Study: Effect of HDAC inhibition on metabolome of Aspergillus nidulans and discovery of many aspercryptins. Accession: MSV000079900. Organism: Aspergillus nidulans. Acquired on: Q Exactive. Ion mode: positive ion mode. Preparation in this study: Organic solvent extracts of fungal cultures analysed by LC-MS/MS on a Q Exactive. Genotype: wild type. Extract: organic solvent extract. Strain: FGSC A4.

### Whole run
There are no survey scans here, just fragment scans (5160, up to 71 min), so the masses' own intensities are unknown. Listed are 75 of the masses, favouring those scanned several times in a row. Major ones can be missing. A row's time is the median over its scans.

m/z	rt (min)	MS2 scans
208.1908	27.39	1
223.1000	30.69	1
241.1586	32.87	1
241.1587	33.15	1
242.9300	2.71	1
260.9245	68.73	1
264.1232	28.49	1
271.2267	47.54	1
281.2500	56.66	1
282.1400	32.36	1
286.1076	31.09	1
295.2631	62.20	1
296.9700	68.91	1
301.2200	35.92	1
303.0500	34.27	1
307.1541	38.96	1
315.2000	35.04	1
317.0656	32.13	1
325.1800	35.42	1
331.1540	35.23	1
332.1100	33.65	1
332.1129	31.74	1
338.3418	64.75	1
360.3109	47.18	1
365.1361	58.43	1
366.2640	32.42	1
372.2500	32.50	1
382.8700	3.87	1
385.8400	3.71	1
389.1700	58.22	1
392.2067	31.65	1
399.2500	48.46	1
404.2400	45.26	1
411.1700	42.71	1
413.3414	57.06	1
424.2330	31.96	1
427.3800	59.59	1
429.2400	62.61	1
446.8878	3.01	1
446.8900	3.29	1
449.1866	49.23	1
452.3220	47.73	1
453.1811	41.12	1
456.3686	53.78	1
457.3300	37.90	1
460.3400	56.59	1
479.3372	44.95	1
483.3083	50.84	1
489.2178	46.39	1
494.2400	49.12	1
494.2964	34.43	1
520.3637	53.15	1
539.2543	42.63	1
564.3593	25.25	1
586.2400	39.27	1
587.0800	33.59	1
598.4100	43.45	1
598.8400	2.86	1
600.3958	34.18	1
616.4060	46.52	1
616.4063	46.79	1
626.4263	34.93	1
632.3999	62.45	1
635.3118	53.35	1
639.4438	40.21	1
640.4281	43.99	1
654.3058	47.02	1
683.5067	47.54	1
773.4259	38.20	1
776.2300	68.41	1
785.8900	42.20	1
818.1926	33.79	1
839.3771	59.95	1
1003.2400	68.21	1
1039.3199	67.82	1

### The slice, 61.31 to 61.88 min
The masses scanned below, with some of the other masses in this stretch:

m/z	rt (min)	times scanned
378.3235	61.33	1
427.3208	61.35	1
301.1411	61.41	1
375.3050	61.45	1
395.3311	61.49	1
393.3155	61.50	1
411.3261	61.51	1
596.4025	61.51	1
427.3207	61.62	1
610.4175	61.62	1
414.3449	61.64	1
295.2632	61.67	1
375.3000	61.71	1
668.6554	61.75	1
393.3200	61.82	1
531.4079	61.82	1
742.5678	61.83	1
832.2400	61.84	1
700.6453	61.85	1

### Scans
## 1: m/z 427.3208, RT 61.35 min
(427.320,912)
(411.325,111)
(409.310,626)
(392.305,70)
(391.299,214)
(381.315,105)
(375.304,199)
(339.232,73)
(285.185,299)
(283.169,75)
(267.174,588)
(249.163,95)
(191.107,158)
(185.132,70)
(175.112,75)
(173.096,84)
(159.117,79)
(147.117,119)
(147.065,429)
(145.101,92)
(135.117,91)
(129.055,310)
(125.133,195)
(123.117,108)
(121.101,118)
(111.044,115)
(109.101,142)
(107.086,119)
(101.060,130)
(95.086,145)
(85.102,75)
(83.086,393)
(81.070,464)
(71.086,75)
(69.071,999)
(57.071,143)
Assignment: The ion is C28H43O3+. (p = 1.00). Likely class: Steroids and steroid derivatives.
Annotated peaks:
  57.071 C4H9+
  69.071 C5H9+
  71.086 C5H11+
  81.070 C6H9+
  83.086 C6H11+
  85.102 C6H13+
  95.086 C7H11+
  101.060 C5H9O2+
  107.086 C8H11+
  109.101 C8H13+
  111.044 C6H7O2+
  121.101 C9H13+
  123.117 C9H15+
  125.133 C9H17+
  129.055 C6H9O3+
  135.117 C10H15+
  145.101 C11H13+
  147.117 C11H15+
  159.117 C12H15+
  173.096 C12H13O+
  175.112 C12H15O+
  185.132 C14H17+
  191.107 C12H15O2+
  267.174 C19H23O+
  285.185 C19H25O2+
  339.232 C23H31O2+ loss of C5H12O
  381.315 C27H41O+ loss of CH2O2
  391.299 C28H39O+ loss of 2 H2O
  409.310 C28H41O2+ loss of H2O
  427.320 C28H43O3+ precursor

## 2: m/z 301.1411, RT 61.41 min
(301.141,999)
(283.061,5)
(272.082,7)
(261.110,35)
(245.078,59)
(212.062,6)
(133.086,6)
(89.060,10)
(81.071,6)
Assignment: Best ion formula, uncertain: C16H22NaO4+. (p = 0.84).
Annotated peaks:
  81.071 C6H9+
  245.078 C12H14NaO4+ loss of C4H8
  261.110 C13H18NaO4+ loss of C3H4
  301.141 C16H22NaO4+ precursor

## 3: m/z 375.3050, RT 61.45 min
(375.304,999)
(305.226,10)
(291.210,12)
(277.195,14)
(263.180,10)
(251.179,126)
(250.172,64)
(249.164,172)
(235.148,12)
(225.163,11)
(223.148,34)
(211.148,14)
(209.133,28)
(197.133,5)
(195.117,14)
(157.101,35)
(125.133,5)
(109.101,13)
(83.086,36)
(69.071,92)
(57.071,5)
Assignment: The ion is C28H39+. (p = 1.00).
Annotated peaks:
  69.071 C5H9+
  83.086 C6H11+
  109.101 C8H13+
  157.101 C12H13+
  195.117 C15H15+
  209.133 C16H17+
  211.148 C16H19+
  223.148 C17H19+
  249.164 C19H21+
  250.172 C19H22+•
  251.179 C19H23+
  263.180 C20H23+
  277.195 C21H25+ loss of C7H14
  305.226 C23H29+ loss of C5H10
  375.304 C28H39+ precursor

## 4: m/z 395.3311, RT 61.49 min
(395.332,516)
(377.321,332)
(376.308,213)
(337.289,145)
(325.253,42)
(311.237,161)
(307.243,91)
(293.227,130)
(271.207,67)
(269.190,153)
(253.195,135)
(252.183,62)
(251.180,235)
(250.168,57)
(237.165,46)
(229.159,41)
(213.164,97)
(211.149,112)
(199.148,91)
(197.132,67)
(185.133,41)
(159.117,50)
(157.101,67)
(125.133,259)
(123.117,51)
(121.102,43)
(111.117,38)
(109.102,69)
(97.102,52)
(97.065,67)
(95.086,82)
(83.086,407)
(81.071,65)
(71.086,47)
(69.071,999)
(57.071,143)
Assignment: The ion is C28H43O+. (p = 1.00). Likely class: Steroids and steroid derivatives.
Annotated peaks:
  57.071 C4H9+
  69.071 C5H9+
  71.086 C5H11+
  81.071 C6H9+
  83.086 C6H11+
  95.086 C7H11+
  97.065 C6H9O+
  97.102 C7H13+
  109.102 C8H13+
  121.102 C9H13+
  123.117 C9H15+
  125.133 C9H17+
  157.101 C12H13+
  159.117 C12H15+
  185.133 C14H17+
  197.132 C15H17+
  199.148 C15H19+
  211.149 C16H19+
  213.164 C16H21+
  229.159 C16H21O+
  237.165 C18H21+
  251.180 C19H23+
  253.195 C19H25+
  269.190 C19H25O+
  271.207 C19H27O+
  293.227 C22H29+
  307.243 C23H31+ loss of C5H12O
  311.237 C22H31O+ loss of C6H12
  325.253 C23H33O+ loss of C5H10
  337.289 C25H37+ loss of C3H6O
  377.321 C28H41+ loss of H2O
  395.332 C28H43O+ precursor

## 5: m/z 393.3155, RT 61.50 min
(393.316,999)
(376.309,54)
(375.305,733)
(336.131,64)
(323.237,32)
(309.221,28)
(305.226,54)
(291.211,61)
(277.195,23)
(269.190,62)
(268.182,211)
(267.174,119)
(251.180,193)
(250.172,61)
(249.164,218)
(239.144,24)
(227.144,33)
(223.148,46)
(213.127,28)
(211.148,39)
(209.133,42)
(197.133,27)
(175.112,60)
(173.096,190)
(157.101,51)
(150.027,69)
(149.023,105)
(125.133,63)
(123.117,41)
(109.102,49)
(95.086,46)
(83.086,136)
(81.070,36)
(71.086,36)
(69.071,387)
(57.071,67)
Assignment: The ion is C28H41O+. (p = 0.97).
Annotated peaks:
  57.071 C4H9+
  69.071 C5H9+
  71.086 C5H11+
  81.070 C6H9+
  83.086 C6H11+
  95.086 C7H11+
  109.102 C8H13+
  123.117 C9H15+
  125.133 C9H17+
  157.101 C12H13+
  173.096 C12H13O+
  175.112 C12H15O+
  209.133 C16H17+
  211.148 C16H19+
  223.148 C17H19+
  227.144 C16H19O+
  249.164 C19H21+
  251.180 C19H23+
  267.174 C19H23O+
  268.182 C19H24O+•
  269.190 C19H25O+
  291.211 C22H27+
  305.226 C23H29+ loss of C5H12O
  375.305 C28H39+ loss of H2O
  393.316 C28H41O+ precursor

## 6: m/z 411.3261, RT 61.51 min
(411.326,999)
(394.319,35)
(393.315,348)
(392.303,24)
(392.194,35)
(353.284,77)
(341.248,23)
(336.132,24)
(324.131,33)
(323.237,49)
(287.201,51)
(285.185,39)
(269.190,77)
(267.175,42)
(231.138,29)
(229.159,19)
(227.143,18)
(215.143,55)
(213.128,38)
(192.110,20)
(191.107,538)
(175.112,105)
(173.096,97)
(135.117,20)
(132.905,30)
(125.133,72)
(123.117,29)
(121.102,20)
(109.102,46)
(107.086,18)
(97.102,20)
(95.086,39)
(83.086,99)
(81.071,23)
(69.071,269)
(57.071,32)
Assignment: Ion C28H43O2+, likely [M+H]+ of C28H42O2; structure open. (p = 0.85).
Annotated peaks:
  57.071 C4H9+
  69.071 C5H9+
  81.071 C6H9+
  83.086 C6H11+
  95.086 C7H11+
  109.102 C8H13+
  123.117 C9H15+
  125.133 C9H17+
  173.096 C12H13O+
  175.112 C12H15O+
  191.107 C12H15O2+
  213.128 C15H17O+
  215.143 C15H19O+
  231.138 C15H19O2+
  267.175 C19H23O+
  269.190 C19H25O+
  285.185 C19H25O2+
  287.201 C19H27O2+
  323.237 C23H31O+ loss of C5H12O
  341.248 C23H33O2+ loss of C5H10
  353.284 C25H37O+ loss of C3H6O
  393.315 C28H41O+ loss of H2O
  411.326 C28H43O2+ precursor
Ranked candidates:
  CC(C)C(C)C=CC(C)C1CCC2C3=C(CCC21C)C1(C)CCC(O)CC1=CC3=O as [M+H]+, p=0.44
  Ergosterol peroxide, CC(C)C(C)C=CC(C)C1CCC2C1(C)CCC1C23C=CC2(CC(O)CCC12C)OO3 as [M+H-H2O]+, p=0.04
  none of these, p=0.52

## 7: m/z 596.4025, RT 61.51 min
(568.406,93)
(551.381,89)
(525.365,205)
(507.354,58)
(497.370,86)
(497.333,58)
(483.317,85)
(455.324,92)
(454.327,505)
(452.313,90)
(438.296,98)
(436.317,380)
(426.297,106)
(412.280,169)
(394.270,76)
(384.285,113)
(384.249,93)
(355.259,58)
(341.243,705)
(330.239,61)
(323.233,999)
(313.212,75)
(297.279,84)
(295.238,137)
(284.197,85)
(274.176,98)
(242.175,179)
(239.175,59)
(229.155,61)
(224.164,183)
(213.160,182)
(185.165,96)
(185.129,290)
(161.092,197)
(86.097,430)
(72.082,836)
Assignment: Ion C30H54N5O7+, likely [M+H]+ of C30H53N5O7; structure open. (p = 1.00). Likely class: Peptidomimetics.
Annotated peaks:
  72.082 C4H10N+
  86.097 C5H12N+
  161.092 C6H13N2O3+
  185.129 C9H17N2O2+
  185.165 C10H21N2O+
  213.160 C11H21N2O2+
  224.164 C11H20N4O+•
  229.155 C11H21N2O3+
  239.175 C13H23N2O2+
  274.176 C12H24N3O4+
  284.197 C14H26N3O3+
  295.238 C17H31N2O2+
  330.239 C16H32N3O4+
  355.259 C19H35N2O4+
  384.249 C19H34N3O5+
  394.270 C21H36N3O4+
  412.280 C21H38N3O5+
  426.297 C22H40N3O5+
  436.317 C24H42N3O4+
  438.296 C23H40N3O5+
  452.313 C24H42N3O5+
  454.327 C24H44N3O5+
  455.324 C23H43N4O5+
  483.317 C24H43N4O6+
  497.333 C25H45N4O6+ loss of C5H9NO
  497.370 C26H49N4O5+ loss of C4H5NO2
  507.354 C27H47N4O5+ loss of C3H7NO2
  525.365 C27H49N4O6+ loss of C3H5NO
  551.381 C29H51N4O6+ loss of CH3NO

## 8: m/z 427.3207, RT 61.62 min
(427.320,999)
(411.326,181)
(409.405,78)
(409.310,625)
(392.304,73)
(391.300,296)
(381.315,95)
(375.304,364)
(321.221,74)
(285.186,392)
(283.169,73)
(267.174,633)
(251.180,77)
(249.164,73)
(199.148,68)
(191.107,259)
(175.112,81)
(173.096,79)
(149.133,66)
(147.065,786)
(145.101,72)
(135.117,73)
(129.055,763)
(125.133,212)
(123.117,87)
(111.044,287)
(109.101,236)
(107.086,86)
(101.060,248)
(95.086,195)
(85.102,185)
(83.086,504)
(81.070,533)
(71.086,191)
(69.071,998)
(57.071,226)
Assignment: The ion is C28H43O3+. (p = 0.99). Likely class: Steroids and steroid derivatives.
Annotated peaks:
  57.071 C4H9+
  69.071 C5H9+
  71.086 C5H11+
  81.070 C6H9+
  83.086 C6H11+
  85.102 C6H13+
  95.086 C7H11+
  101.060 C5H9O2+
  107.086 C8H11+
  109.101 C8H13+
  111.044 C6H7O2+
  123.117 C9H15+
  125.133 C9H17+
  129.055 C6H9O3+
  135.117 C10H15+
  145.101 C11H13+
  149.133 C11H17+
  173.096 C12H13O+
  175.112 C12H15O+
  191.107 C12H15O2+
  199.148 C15H19+
  251.180 C19H23+
  267.174 C19H23O+
  283.169 C19H23O2+
  285.186 C19H25O2+
  391.300 C28H39O+ loss of 2 H2O
  409.310 C28H41O2+ loss of H2O
  427.320 C28H43O3+ precursor

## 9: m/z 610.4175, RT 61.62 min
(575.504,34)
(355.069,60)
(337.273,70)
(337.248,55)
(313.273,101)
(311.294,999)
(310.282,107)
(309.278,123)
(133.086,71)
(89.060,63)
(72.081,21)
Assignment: Low-mass fragments fit 89.060 C4H9O2+. No confident formula. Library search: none.

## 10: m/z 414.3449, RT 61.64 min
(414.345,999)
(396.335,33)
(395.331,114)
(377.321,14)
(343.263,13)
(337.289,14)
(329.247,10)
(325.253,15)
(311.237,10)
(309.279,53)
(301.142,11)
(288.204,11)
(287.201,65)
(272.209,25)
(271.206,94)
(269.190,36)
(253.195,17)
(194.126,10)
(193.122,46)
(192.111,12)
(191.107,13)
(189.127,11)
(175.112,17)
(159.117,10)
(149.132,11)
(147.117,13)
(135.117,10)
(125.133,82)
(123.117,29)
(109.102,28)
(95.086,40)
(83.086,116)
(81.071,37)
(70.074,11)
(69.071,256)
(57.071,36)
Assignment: Low-mass fragments fit 147.117 C11H15+, 125.133 C9H17+, 123.117 C9H15+, 109.102 C8H13+, 95.086 C7H11+, 83.086 C6H11+, 81.071 C6H9+, 69.071 C5H9+. No confident formula. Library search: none.

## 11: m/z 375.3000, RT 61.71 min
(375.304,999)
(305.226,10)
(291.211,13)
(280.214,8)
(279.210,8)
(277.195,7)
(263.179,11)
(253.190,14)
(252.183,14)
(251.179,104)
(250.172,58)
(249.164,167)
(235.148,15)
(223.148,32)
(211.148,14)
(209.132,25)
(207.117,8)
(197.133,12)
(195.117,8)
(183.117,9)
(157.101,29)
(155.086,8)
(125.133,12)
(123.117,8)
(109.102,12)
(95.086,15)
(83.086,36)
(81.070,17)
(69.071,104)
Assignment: Low-mass fragments fit 157.101 C12H13+, 125.133 C9H17+, 109.102 C8H13+, 95.086 C7H11+, 83.086 C6H11+, 81.070 C6H9+, 69.071 C5H9+. Ranked ion formulas (unconfirmed): C23H39N2O2+, score 0.11. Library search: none.

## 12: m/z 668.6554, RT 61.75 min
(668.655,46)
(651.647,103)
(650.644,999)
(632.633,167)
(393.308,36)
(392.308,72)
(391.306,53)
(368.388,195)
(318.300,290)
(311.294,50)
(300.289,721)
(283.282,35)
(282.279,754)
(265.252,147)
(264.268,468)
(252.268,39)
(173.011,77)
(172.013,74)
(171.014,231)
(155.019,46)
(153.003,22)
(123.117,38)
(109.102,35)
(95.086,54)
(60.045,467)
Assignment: Ion C42H86NO4+, likely [M+H]+ of C42H85NO4; structure open. (p = 0.94).
Annotated peaks:
  60.045 C2H6NO+
  95.086 C7H11+
  264.268 C18H34N+
  265.252 C18H33O+
  282.279 C18H36NO+
  300.289 C18H38NO2+
  311.294 C20H39O2+
  318.300 C18H40NO3+
  368.388 C24H50NO+
  650.644 C42H84NO3+ loss of H2O
  668.655 C42H86NO4+ precursor

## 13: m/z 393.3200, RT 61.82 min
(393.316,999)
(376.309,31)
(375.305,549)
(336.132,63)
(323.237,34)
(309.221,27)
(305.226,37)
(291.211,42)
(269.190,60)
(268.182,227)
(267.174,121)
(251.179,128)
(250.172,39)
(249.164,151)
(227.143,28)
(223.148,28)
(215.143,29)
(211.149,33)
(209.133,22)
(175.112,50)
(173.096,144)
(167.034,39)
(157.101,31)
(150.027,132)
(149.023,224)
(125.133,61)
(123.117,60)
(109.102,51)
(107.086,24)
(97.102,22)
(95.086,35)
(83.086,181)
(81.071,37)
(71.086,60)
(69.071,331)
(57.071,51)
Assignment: Low-mass fragments fit 157.101 C12H13+, 125.133 C9H17+, 123.117 C9H15+, 109.102 C8H13+, 95.086 C7H11+, 83.086 C6H11+, 81.071 C6H9+, 71.086 C5H11+, 69.071 C5H9+, 57.071 C4H9+. No confident formula. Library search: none.

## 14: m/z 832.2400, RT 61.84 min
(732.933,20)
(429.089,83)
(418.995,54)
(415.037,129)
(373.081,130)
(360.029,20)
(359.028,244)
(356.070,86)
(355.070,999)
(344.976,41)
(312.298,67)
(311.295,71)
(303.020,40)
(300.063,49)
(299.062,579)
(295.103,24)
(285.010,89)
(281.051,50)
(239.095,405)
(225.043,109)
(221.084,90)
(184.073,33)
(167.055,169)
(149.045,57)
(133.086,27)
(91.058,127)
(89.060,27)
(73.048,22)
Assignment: Reads as siloxane background ion. (p = 0.95)

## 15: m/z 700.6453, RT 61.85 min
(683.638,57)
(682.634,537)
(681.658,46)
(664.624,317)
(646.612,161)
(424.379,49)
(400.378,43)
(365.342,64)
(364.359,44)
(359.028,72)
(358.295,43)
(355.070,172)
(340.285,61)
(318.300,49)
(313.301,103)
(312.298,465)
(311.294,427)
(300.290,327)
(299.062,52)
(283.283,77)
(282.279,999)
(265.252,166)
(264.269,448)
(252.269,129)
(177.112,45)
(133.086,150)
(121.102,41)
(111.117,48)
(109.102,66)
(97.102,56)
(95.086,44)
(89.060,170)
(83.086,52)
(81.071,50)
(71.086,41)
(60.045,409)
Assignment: Ion C42H86NO6+, likely [M+H]+ of C42H85NO6; structure open. (p = 0.92). Likely class: Sphingolipids.
Annotated peaks:
  60.045 C2H6NO+
  71.086 C5H11+
  81.071 C6H9+
  83.086 C6H11+
  95.086 C7H11+
  97.102 C7H13+
  109.102 C8H13+
  111.117 C8H15+
  121.102 C9H13+
  252.269 C17H34N+
  264.269 C18H34N+
  265.252 C18H33O+
  282.279 C18H36NO+
  300.290 C18H38NO2+
  311.294 C20H39O2+
  318.300 C18H40NO3+
  340.285 C20H38NO3+
  358.295 C20H40NO4+
  364.359 C24H46NO+
  365.342 C24H45O2+
  646.612 C42H80NO3+ loss of 3 H2O
  664.624 C42H82NO4+ loss of 2 H2O
  682.634 C42H84NO5+ loss of H2O

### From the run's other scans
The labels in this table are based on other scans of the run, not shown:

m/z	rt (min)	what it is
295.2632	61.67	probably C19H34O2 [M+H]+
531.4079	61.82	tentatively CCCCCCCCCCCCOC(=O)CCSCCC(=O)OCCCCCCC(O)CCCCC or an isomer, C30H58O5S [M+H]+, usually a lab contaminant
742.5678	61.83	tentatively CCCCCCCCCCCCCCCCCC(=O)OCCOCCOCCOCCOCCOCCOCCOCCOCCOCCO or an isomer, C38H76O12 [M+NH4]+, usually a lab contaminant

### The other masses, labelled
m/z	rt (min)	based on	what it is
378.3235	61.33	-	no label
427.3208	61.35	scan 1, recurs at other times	C28H43O3+ (perhaps background, or a peak's tail)
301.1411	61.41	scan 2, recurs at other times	tentatively C16H22NaO4+ (perhaps background, or a peak's tail)
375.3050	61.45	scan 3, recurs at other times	C28H39+ (perhaps background, or a peak's tail)
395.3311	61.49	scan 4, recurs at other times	C28H43O+ (perhaps background, or a peak's tail)
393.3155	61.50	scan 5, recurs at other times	C28H41O+ (perhaps background, or a peak's tail)
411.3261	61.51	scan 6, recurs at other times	probably C28H42O2 [M+H]+ (perhaps background, or a peak's tail)
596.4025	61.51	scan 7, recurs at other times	probably C30H53N5O7 [M+H]+ (perhaps background, or a peak's tail)
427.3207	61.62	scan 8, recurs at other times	C28H43O3+ (perhaps background, or a peak's tail)
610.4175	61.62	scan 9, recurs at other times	no label (perhaps background, or a peak's tail)
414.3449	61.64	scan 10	no label
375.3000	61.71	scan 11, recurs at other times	no label (perhaps background, or a peak's tail)
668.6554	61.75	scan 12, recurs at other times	probably C42H85NO4 [M+H]+ (perhaps background, or a peak's tail)
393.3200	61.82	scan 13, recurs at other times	no label (perhaps background, or a peak's tail)
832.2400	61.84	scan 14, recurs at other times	probably a siloxane background ion (perhaps background, or a peak's tail)
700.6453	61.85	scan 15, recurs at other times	probably C42H85NO6 [M+H]+ (perhaps background, or a peak's tail)